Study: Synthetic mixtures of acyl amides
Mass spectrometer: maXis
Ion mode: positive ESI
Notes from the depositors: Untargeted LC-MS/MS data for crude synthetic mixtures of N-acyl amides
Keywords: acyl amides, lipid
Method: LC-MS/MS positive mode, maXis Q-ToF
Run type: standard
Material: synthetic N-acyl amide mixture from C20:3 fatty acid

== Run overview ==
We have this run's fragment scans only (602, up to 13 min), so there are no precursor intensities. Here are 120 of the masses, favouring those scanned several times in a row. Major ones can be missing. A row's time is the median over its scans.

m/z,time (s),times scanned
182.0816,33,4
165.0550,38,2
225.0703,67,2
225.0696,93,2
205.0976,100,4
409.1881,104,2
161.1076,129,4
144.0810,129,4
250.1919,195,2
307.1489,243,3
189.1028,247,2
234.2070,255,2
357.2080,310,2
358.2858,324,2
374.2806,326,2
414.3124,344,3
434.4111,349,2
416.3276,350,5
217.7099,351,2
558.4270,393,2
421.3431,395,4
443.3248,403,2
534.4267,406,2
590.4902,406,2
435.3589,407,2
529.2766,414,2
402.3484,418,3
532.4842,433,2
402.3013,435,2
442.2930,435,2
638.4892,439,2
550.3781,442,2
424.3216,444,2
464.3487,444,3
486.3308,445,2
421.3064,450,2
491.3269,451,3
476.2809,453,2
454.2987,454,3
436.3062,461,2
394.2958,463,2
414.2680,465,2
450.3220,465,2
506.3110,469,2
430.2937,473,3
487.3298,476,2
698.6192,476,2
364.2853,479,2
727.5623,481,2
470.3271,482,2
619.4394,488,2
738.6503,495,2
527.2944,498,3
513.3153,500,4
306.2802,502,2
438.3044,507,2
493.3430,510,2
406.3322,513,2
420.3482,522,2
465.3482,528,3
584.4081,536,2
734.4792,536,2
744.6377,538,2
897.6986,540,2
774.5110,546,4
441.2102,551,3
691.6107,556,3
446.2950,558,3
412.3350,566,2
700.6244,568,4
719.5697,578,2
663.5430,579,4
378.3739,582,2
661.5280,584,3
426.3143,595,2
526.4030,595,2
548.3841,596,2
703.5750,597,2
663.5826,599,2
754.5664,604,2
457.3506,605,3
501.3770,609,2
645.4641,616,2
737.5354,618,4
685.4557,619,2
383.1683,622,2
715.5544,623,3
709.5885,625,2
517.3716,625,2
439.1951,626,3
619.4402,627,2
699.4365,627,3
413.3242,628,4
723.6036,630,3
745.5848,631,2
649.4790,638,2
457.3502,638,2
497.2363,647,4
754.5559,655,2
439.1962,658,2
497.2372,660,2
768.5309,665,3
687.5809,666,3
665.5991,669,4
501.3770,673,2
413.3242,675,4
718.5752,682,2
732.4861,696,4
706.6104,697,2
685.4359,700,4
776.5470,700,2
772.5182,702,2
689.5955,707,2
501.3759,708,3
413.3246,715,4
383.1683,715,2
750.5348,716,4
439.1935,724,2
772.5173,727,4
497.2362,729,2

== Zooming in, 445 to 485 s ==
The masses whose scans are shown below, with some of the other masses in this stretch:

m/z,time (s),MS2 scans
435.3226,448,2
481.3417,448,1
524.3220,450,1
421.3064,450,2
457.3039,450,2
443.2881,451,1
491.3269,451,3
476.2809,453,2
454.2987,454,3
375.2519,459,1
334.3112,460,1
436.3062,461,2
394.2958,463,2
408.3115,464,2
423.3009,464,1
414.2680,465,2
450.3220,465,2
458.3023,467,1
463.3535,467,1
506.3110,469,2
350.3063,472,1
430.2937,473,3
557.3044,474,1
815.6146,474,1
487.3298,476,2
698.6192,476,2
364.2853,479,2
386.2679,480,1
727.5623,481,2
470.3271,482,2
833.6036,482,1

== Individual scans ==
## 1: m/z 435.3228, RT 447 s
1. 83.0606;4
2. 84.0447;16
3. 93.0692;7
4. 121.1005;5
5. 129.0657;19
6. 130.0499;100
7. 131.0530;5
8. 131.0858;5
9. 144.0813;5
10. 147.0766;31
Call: Ion C25H43N2O4+, likely [M+H]+ of C25H42N2O4; structure open. Likely class: Carboxylic acids and derivatives.
Peak formulas, by exact mass:
  147.0766: C5H11N2O3+
  131.0858: C10H11+
  130.0499: C5H8NO3+
  129.0657: C5H9N2O2+
  121.1005: C9H13+
  93.0692: C7H9+
  84.0447: C4H6NO+
  83.0606: C4H7N2+

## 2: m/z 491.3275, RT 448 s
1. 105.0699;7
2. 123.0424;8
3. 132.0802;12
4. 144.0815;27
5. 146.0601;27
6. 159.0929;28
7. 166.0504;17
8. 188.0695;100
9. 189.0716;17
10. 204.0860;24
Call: Ion formula C31H43N2O3+; adduct and structure open.

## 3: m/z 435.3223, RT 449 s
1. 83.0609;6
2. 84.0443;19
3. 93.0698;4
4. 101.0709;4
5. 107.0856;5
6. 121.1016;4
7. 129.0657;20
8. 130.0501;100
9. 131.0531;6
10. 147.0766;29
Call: Ion C25H43N2O4+, likely [M+H]+ of C25H42N2O4; structure open. Likely class: Carboxylic acids and derivatives.
Peak formulas, by exact mass:
  147.0766: C5H11N2O3+
  130.0501: C5H8NO3+
  129.0657: C5H9N2O2+
  121.1016: C9H13+
  107.0856: C8H11+
  101.0709: C4H9N2O+
  93.0698: C7H9+
  84.0443: C4H6NO+
  83.0609: C4H7N2+

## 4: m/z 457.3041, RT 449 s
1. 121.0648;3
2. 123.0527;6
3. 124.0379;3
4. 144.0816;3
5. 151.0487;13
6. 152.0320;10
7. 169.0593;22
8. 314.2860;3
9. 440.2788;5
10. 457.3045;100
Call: Comes out with scan 1, and together they fit one molecule, C25H42N2O4, as [M+H]+ there and [M+Na]+ here. So this ion is probably C25H42N2NaO4+.
Peak formulas, by exact mass:
  457.3045: C25H42N2NaO4+ (precursor)
  440.2788: C25H39NNaO4+ (NH3 lost)
  169.0593: C5H10N2NaO3+
  152.0320: C5H7NNaO3+
  151.0487: C5H8N2NaO2+
  124.0379: C4H7NNaO2+
  123.0527: C4H8N2NaO+
  121.0648: C8H9O+

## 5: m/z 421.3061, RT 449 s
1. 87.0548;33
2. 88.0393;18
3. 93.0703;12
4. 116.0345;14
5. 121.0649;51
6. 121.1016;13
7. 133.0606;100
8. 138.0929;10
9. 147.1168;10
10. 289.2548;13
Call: Ion C24H41N2O4+, likely [M+H]+ of C24H40N2O4; structure open.
Peak formulas, by exact mass:
  147.1168: C11H15+
  133.0606: C4H9N2O3+
  121.1016: C9H13+
  121.0649: C8H9O+
  116.0345: C4H6NO3+
  93.0703: C7H9+
  88.0393: C3H6NO2+
  87.0548: C3H7N2O+

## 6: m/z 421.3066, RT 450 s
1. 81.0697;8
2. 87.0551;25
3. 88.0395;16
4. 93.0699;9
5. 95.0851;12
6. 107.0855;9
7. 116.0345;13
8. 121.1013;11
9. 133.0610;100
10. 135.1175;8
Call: Ion C24H41N2O4+, likely [M+H]+ of C24H40N2O4; structure open. Likely class: Carboxylic acids and derivatives.
Peak formulas, by exact mass:
  135.1175: C10H15+
  133.0610: C4H9N2O3+
  121.1013: C9H13+
  116.0345: C4H6NO3+
  107.0855: C8H11+
  95.0851: C7H11+
  93.0699: C7H9+
  88.0395: C3H6NO2+
  87.0551: C3H7N2O+
  81.0697: C6H9+

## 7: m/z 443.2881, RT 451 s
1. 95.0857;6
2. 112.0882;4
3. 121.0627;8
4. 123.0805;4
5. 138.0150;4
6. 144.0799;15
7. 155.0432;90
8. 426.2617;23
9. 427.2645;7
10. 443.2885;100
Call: Appears at about the same time as scan 5, and the two masses fit one molecule, C24H40N2O4, as [M+H]+ there and [M+Na]+ here. The ion is then C24H40N2NaO4+.
Peak formulas, by exact mass:
  443.2885: C24H40N2NaO4+ (precursor)
  426.2617: C24H37NNaO4+ (NH3 lost)
  155.0432: C4H8N2NaO3+
  123.0805: C8H11O+
  121.0627: C6H10NaO+
  95.0857: C7H11+

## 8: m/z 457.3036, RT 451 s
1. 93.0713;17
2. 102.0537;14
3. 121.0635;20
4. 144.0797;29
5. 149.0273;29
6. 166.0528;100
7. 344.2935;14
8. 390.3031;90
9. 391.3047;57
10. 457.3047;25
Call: Elutes with scan 1, and together they fit one molecule, C25H42N2O4, as [M+H]+ there and [M+Na]+ here. That would make the ion C25H42N2NaO4+.

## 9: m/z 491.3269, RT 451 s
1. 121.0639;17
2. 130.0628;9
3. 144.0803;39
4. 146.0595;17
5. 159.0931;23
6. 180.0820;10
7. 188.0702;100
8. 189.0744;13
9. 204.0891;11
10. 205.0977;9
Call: Probably FA 20:4 amide of tryptophan, C31H42N2O3, as [M+H]+.
Peak formulas, by exact mass:
  205.0977: C11H13N2O2+
  204.0891: C11H12N2O2+•
  188.0702: C11H10NO2+
  146.0595: C9H8NO+

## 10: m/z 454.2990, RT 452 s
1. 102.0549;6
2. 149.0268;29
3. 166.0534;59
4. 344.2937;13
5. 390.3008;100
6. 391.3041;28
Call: Ion C25H44NO4S+, likely [M+H]+ of C25H43NO4S; structure open. Likely class: Carboxylic acids and derivatives.
Peak formulas, by exact mass:
  390.3008: C24H40NO3+ (CH4OS lost)
  166.0534: C5H12NO3S+
  149.0268: C5H9O3S+
  102.0549: C4H8NO2+

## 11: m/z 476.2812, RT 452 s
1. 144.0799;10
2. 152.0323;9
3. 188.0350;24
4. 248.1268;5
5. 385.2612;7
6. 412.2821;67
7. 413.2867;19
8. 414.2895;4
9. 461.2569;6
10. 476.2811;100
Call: Appears at about the same time as scan 10, and together they fit one molecule, C25H43NO4S, as [M+H]+ there and [M+Na]+ here. That would make the ion C25H43NNaO4S+.
Peak formulas, by exact mass:
  476.2811: C25H43NNaO4S+ (precursor)
  412.2821: C24H39NNaO3+ (CH4OS lost)
  248.1268: C12H19NNaO3+
  152.0323: C5H7NNaO3+

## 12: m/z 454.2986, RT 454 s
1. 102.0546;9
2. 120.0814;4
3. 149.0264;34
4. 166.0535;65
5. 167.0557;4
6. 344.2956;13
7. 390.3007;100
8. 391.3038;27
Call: Level 3: related to FA 20:3 amide of methionine, with +O (+15.9949 Da). Formula C25H43NO4S, [M+H]+. The formula is firmer than the structure.
Peak formulas, by exact mass:
  390.3007: C24H40NO3+ (CH4OS lost)
  344.2956: C23H38NO+ (C2H6O3S lost)
  166.0535: C5H12NO3S+
  149.0264: C5H9O3S+
  102.0546: C4H8NO2+

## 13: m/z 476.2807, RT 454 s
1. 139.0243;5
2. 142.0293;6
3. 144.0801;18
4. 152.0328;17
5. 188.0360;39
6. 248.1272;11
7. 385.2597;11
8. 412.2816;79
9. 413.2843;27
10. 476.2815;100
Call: Comes out with scan 10, and the two masses fit one molecule, C25H43NO4S, as [M+H]+ there and [M+Na]+ here. So this ion is probably C25H43NNaO4S+.
Peak formulas, by exact mass:
  476.2815: C25H43NNaO4S+ (precursor)
  412.2816: C24H39NNaO3+ (CH4OS lost)
  385.2597: C22H36NNaO3+•
  188.0360: C5H11NNaO3S+
  152.0328: C5H7NNaO3+

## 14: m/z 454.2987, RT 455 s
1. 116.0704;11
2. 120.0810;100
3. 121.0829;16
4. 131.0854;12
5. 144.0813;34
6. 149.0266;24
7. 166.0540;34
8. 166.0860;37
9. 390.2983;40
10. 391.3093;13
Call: Ion C25H44NO4S+, likely [M+H]+ of C25H43NO4S; structure open. Likely class: Carboxylic acids and derivatives. A better scan would help confirm this.
Peak formulas, by exact mass:
  391.3093: C24H41NO3+•
  166.0860: C9H12NO2+
  166.0540: C5H12NO3S+
  149.0266: C5H9O3S+
  131.0854: C10H11+
  120.0810: C8H10N+
  116.0704: C5H10NO2+

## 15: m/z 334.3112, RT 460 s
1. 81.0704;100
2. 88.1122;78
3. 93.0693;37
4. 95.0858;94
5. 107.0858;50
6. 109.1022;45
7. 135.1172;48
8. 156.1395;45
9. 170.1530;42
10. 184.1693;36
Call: Ion formula C22H40NO+; adduct and structure open.
Peak formulas, by exact mass:
  184.1693: C11H22NO+ (C11H18 lost)
  135.1172: C10H15+ (C12H25NO lost)
  109.1022: C8H13+
  107.0858: C8H11+
  95.0858: C7H11+
  93.0693: C7H9+
  88.1122: C5H14N+
  81.0704: C6H9+

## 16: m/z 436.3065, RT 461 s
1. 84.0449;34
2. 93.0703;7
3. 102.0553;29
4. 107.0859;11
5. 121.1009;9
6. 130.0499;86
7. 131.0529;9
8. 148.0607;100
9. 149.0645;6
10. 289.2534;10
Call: Ion C25H42NO5+, likely [M+H]+ of C25H41NO5; structure open. Likely class: Carboxylic acids and derivatives.
Peak formulas, by exact mass:
  289.2534: C20H33O+ (C5H9NO4 lost)
  148.0607: C5H10NO4+
  130.0499: C5H8NO3+
  121.1009: C9H13+
  107.0859: C8H11+
  102.0553: C4H8NO2+
  93.0703: C7H9+
  84.0449: C4H6NO+

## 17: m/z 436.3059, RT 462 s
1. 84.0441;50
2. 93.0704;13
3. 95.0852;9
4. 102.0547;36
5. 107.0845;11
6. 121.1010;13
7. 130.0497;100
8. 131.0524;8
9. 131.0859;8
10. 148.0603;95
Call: Ion C25H42NO5+, likely [M+H]+ of C25H41NO5; structure open. Likely class: Carboxylic acids and derivatives.
Peak formulas, by exact mass:
  148.0603: C5H10NO4+
  131.0859: C10H11+
  130.0497: C5H8NO3+
  121.1010: C9H13+
  102.0547: C4H8NO2+
  95.0852: C7H11+
  93.0704: C7H9+
  84.0441: C4H6NO+

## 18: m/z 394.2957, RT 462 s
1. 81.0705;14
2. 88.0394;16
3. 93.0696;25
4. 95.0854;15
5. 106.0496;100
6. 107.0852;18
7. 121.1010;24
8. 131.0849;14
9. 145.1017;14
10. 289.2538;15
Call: Ion formula C23H40NO4+; adduct and structure open. Likely class: Carboxylic acids and derivatives.
Peak formulas, by exact mass:
  289.2538: C20H33O+ (C3H7NO3 lost)
  145.1017: C11H13+
  131.0849: C10H11+
  121.1010: C9H13+
  107.0852: C8H11+
  106.0496: C3H8NO3+
  95.0854: C7H11+
  93.0696: C7H9+
  88.0394: C3H6NO2+
  81.0705: C6H9+

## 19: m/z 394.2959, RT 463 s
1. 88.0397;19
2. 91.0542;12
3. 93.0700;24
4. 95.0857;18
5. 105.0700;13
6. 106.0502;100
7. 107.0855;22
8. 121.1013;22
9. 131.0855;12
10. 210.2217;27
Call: Ion formula C23H40NO4+; adduct and structure open. Likely class: Carboxylic acids and derivatives.
Peak formulas, by exact mass:
  210.2217: C14H28N+ (C9H12O4 lost)
  131.0855: C10H11+
  121.1013: C9H13+
  107.0855: C8H11+
  106.0502: C3H8NO3+
  105.0700: C8H9+
  95.0857: C7H11+
  93.0700: C7H9+
  91.0542: C7H7+
  88.0397: C3H6NO2+

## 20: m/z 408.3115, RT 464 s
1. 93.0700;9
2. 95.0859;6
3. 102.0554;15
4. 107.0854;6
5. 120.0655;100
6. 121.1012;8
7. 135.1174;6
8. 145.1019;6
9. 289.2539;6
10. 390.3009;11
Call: C24H41NO4, seen as [M+H]+: FA 20:3 amide of threonine. Belongs to N-acyl amide.
Peak formulas, by exact mass:
  390.3009: C24H40NO3+ (H2O lost)
  289.2539: C20H33O+ (C4H9NO3 lost)
  145.1019: C11H13+
  135.1174: C10H15+
  121.1012: C9H13+
  120.0655: C4H10NO3+
  107.0854: C8H11+
  102.0554: C4H8NO2+
  95.0859: C7H11+
  93.0700: C7H9+

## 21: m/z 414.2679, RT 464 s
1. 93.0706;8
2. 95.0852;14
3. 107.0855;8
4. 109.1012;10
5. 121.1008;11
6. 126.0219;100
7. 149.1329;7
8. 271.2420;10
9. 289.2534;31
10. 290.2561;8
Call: Tentatively the lipid FA 20:3 amide of taurine (C22H39NO4S, [M+H]+).
Peak formulas, by exact mass:
  289.2534: C20H33O+ (C2H7NO3S lost)
  271.2420: C20H31+
  149.1329: C11H17+
  126.0219: C2H8NO3S+
  121.1008: C9H13+
  109.1012: C8H13+
  107.0855: C8H11+
  95.0852: C7H11+
  93.0706: C7H9+

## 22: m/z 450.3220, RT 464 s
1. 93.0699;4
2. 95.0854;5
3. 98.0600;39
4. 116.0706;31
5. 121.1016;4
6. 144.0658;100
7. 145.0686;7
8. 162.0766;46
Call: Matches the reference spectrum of FA 20:3 amide of aminoadipate: C26H43NO5, ion [M+H]+.
Peak formulas, by exact mass:
  162.0766: C6H12NO4+
  121.1016: C9H13+
  116.0706: C5H10NO2+
  98.0600: C5H8NO+
  95.0854: C7H11+
  93.0699: C7H9+

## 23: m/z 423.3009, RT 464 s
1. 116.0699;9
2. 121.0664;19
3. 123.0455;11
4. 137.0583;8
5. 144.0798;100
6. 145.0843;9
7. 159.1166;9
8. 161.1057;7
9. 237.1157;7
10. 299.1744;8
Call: Ion C27H39N2O2+, likely [M+H]+ of C27H38N2O2; structure open.

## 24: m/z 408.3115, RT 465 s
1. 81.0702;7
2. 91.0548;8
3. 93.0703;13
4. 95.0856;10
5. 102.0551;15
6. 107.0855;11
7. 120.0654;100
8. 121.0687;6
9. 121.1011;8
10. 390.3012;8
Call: [M+H]+ of FA 20:3 amide of threonine, C24H41NO4; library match, given at the level the spectrum supports.
Peak formulas, by exact mass:
  390.3012: C24H40NO3+ (H2O lost)
  121.1011: C9H13+
  120.0654: C4H10NO3+
  107.0855: C8H11+
  102.0551: C4H8NO2+
  95.0856: C7H11+
  93.0703: C7H9+
  91.0548: C7H7+
  81.0702: C6H9+

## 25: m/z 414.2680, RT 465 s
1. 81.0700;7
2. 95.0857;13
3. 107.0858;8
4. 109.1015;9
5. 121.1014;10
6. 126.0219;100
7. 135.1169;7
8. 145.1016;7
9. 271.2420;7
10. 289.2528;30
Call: Tentatively the lipid FA 20:3 amide of taurine (C22H39NO4S, [M+H]+).
Peak formulas, by exact mass:
  289.2528: C20H33O+ (C2H7NO3S lost)
  271.2420: C20H31+
  145.1016: C11H13+
  135.1169: C10H15+
  126.0219: C2H8NO3S+
  121.1014: C9H13+
  109.1015: C8H13+
  107.0858: C8H11+
  95.0857: C7H11+
  81.0700: C6H9+

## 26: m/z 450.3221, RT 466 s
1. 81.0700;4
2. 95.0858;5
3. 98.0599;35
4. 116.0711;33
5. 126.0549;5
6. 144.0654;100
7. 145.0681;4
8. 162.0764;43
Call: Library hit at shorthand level: FA 20:3 amide of aminoadipate | C26H43NO5 | [M+H]+.
Peak formulas, by exact mass:
  162.0764: C6H12NO4+
  116.0711: C5H10NO2+
  98.0599: C5H8NO+
  95.0858: C7H11+
  81.0700: C6H9+

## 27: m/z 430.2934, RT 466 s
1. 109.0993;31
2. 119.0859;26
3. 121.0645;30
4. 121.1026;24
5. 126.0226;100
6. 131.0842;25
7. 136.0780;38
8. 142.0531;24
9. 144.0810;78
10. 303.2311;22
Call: Ion formula probably C24H41NNaO4+. A better scan would help confirm this.
Peak formulas, by exact mass:
  303.2311: C20H31O2+ (C4H10NNaO2 lost)
  121.0645: C8H9O+
  119.0859: C9H11+

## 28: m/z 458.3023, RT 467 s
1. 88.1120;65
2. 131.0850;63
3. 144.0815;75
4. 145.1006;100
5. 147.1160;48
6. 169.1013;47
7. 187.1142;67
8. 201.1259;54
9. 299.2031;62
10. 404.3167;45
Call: Ion formula probably C26H40N3O4+.
Peak formulas, by exact mass:
  201.1259: C12H15N3+•
  169.1013: C13H13+
  147.1160: C11H15+
  145.1006: C11H13+
  131.0850: C10H11+
  88.1120: C5H14N+

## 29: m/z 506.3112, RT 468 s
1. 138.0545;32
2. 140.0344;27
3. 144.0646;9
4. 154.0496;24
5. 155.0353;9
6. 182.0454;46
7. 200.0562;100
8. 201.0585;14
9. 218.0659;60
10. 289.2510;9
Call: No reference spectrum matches. No formula scored well. Low-mass fragments fit 140.0344 C6H6NO3+.

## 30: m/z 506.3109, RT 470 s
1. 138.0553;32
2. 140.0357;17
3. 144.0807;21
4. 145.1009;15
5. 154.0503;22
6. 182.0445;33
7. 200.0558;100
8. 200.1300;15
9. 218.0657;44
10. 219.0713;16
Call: Ion formula probably C26H45NNaO7+. This ion alone may not settle the call.
Peak formulas, by exact mass:
  218.0657: C8H12NO6+
  200.0558: C8H10NO5+
  182.0445: C8H8NO4+
  154.0503: C7H8NO3+
  145.1009: C11H13+
  138.0553: C7H8NO2+

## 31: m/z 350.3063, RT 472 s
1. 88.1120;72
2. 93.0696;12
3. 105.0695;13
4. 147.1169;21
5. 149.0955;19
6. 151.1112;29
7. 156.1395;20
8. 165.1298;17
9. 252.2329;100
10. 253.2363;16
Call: Ion formula C22H40NO2+; adduct and structure open.
Structure candidates for C22H36O2 [M+NH4]+, most likely first:
  Ganaxolone, CC(=O)C1CCC2C3CCC4CC(C)(O)CCC4(C)C3CCC12C (0.11)
  not listed (0.89)
Peak formulas, by exact mass:
  252.2329: C16H30NO+ (C6H10O lost)
  151.1112: C10H15O+ (C12H25NO lost)
  149.0955: C10H13O+
  147.1169: C11H15+
  105.0695: C8H9+
  93.0696: C7H9+
  88.1120: C5H14N+

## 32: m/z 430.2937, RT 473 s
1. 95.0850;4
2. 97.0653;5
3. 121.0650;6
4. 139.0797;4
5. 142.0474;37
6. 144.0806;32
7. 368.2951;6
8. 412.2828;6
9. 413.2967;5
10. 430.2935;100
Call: Ion formula probably C24H41NNaO4+.
Peak formulas, by exact mass:
  430.2935: C24H41NNaO4+ (precursor)
  412.2828: C24H39NNaO3+ (H2O lost)
  142.0474: C4H9NNaO3+
  121.0650: C8H9O+
  97.0653: C6H9O+
  95.0850: C7H11+

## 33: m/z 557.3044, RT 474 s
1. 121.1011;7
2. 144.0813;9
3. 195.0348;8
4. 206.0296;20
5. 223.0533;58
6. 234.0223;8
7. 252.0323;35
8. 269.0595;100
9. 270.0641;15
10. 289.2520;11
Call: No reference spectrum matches. No formula scored well. Low-mass fragments fit 121.1011 C9H13+.

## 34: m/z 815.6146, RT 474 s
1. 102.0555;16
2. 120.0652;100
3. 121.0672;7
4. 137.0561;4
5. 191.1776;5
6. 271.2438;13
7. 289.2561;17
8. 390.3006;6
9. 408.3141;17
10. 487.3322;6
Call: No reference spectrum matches. No formula scored well. Low-mass fragments fit 120.0652 C4H10NO3+, 102.0555 C4H8NO2+.

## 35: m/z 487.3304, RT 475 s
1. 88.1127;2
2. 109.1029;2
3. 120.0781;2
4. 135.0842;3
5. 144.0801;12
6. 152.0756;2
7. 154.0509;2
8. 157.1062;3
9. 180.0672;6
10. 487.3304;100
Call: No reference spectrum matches. No formula scored well. Low-mass fragments fit 88.1127 C5H14N+.

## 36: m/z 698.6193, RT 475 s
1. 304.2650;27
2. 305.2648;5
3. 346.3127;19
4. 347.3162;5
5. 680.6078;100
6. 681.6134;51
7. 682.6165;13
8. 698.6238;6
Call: Likely inorganic or metal-containing ion.

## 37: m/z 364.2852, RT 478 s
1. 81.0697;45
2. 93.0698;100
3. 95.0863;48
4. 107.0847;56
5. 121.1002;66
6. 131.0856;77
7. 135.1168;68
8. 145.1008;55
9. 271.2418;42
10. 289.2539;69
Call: Ion formula C22H38NO3+; adduct and structure open.
Peak formulas, by exact mass:
  289.2539: C20H33O+ (C2H5NO2 lost)
  271.2418: C20H31+ (C2H7NO3 lost)
  145.1008: C11H13+
  135.1168: C10H15+
  131.0856: C10H11+
  107.0847: C8H11+
  95.0863: C7H11+
  93.0698: C7H9+
  81.0697: C6H9+

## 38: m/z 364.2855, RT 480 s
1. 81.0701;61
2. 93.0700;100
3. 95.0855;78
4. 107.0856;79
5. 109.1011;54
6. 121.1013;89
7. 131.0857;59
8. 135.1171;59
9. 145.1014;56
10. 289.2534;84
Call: Ion formula C22H38NO3+; adduct and structure open.
Peak formulas, by exact mass:
  289.2534: C20H33O+ (C2H5NO2 lost)
  145.1014: C11H13+
  135.1171: C10H15+
  131.0857: C10H11+
  121.1013: C9H13+
  109.1011: C8H13+
  107.0856: C8H11+
  95.0855: C7H11+
  93.0700: C7H9+
  81.0701: C6H9+

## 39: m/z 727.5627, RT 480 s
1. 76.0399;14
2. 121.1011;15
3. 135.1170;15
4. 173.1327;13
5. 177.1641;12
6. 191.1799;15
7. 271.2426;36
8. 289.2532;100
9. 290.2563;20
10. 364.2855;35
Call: Ion formula C44H75N2O6+; adduct and structure open.
Peak formulas, by exact mass:
  364.2855: C22H38NO3+
  289.2532: C20H33O+
  271.2426: C20H31+
  191.1799: C14H23+
  177.1641: C13H21+
  173.1327: C13H17+
  135.1170: C10H15+
  121.1011: C9H13+
  76.0399: C2H6NO2+

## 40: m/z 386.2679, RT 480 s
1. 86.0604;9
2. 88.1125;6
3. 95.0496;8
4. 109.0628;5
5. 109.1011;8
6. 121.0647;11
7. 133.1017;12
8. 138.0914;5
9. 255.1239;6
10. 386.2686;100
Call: Ion formula C22H37NNaO3+; adduct and structure open. This ion alone may not settle the call.
Peak formulas, by exact mass:
  386.2686: C22H37NNaO3+ (precursor)
  138.0914: C8H12NO+
  133.1017: C10H13+
  121.0647: C8H9O+
  109.1011: C8H13+
  109.0628: C5H10NaO+
  95.0496: C6H7O+
  88.1125: C5H14N+
  86.0604: C4H8NO+

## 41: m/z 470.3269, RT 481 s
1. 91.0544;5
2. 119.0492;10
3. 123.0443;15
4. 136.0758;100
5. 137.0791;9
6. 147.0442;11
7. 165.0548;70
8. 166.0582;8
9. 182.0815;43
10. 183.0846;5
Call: Ion formula C29H44NO4+; adduct and structure open. Likely class: Carboxylic acids and derivatives.
Peak formulas, by exact mass:
  182.0815: C9H12NO3+
  165.0548: C9H9O3+
  147.0442: C9H7O2+
  136.0758: C8H10NO+
  123.0443: C7H7O2+
  119.0492: C8H7O+
  91.0544: C7H7+

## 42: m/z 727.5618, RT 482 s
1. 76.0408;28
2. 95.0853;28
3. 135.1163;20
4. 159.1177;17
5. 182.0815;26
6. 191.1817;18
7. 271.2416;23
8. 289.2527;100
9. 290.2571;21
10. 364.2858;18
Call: Ion formula C44H75N2O6+; adduct and structure open.
Peak formulas, by exact mass:
  364.2858: C22H38NO3+
  289.2527: C20H33O+
  271.2416: C20H31+
  182.0815: C9H12NO3+
  159.1177: C12H15+
  135.1163: C10H15+
  95.0853: C7H11+

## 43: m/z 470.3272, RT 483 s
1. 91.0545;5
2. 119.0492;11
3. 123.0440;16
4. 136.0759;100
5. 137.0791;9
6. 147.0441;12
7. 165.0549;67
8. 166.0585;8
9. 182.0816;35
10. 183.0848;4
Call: Ion formula C29H44NO4+; adduct and structure open. Likely class: Carboxylic acids and derivatives.
Peak formulas, by exact mass:
  182.0816: C9H12NO3+
  165.0549: C9H9O3+
  147.0441: C9H7O2+
  136.0759: C8H10NO+
  123.0440: C7H7O2+
  119.0492: C8H7O+
  91.0545: C7H7+

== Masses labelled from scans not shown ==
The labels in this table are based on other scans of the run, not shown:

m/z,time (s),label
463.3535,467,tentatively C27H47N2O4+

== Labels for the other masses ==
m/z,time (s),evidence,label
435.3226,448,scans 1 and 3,probably C25H42N2O4 [M+H]+
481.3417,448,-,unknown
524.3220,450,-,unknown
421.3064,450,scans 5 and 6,probably C24H40N2O4 [M+H]+
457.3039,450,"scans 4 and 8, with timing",probably [M+Na]+ of the molecule that gives 435.3226 (C25H42N2O4)
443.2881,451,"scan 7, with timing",probably [M+Na]+ of the molecule that gives 421.3064 (C24H40N2O4)
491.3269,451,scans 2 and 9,"likely FA 20:4 amide of tryptophan, C31H42N2O3 [M+H]+"
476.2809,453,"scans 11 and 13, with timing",probably [M+Na]+ of the molecule that gives 454.2987 (C25H43NO4S)
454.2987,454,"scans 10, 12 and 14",probably C25H43NO4S [M+H]+
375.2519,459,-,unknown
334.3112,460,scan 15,C22H40NO+
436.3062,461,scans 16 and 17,probably C25H41NO5 [M+H]+
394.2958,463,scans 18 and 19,C23H40NO4+
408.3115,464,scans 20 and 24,"putatively FA 20:3 amide of threonine, C24H41NO4 [M+H]+"
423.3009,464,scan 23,probably C27H38N2O2 [M+H]+
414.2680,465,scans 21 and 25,"tentatively FA 20:3 amide of taurine, C22H39NO4S [M+H]+"
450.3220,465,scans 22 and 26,"putatively FA 20:3 amide of aminoadipate, C26H43NO5 [M+H]+"
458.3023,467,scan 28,tentatively C26H40N3O4+
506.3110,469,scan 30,tentatively C26H45NNaO7+
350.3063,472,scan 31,C22H40NO2+
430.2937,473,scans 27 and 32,tentatively C24H41NNaO4+
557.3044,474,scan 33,unknown
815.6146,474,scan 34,unknown
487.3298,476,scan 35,unknown
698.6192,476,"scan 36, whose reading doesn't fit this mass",unknown
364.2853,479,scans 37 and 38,C22H38NO3+
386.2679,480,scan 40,probably C22H37NNaO3+
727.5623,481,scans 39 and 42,C44H75N2O6+
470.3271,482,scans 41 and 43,C29H44NO4+
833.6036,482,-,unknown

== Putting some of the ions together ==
- At 448 s, 2 masses probably come from one molecule, C25H42N2O4: 435.3226 [M+H]+ and 457.3039 [M+Na]+.
- At 450 s, 2 masses probably come from one molecule, C24H40N2O4: 421.3064 [M+H]+ and 443.2881 [M+Na]+.
- At 454 s, 2 masses probably come from one molecule, C25H43NO4S: 454.2987 [M+H]+ and 476.2809 [M+Na]+.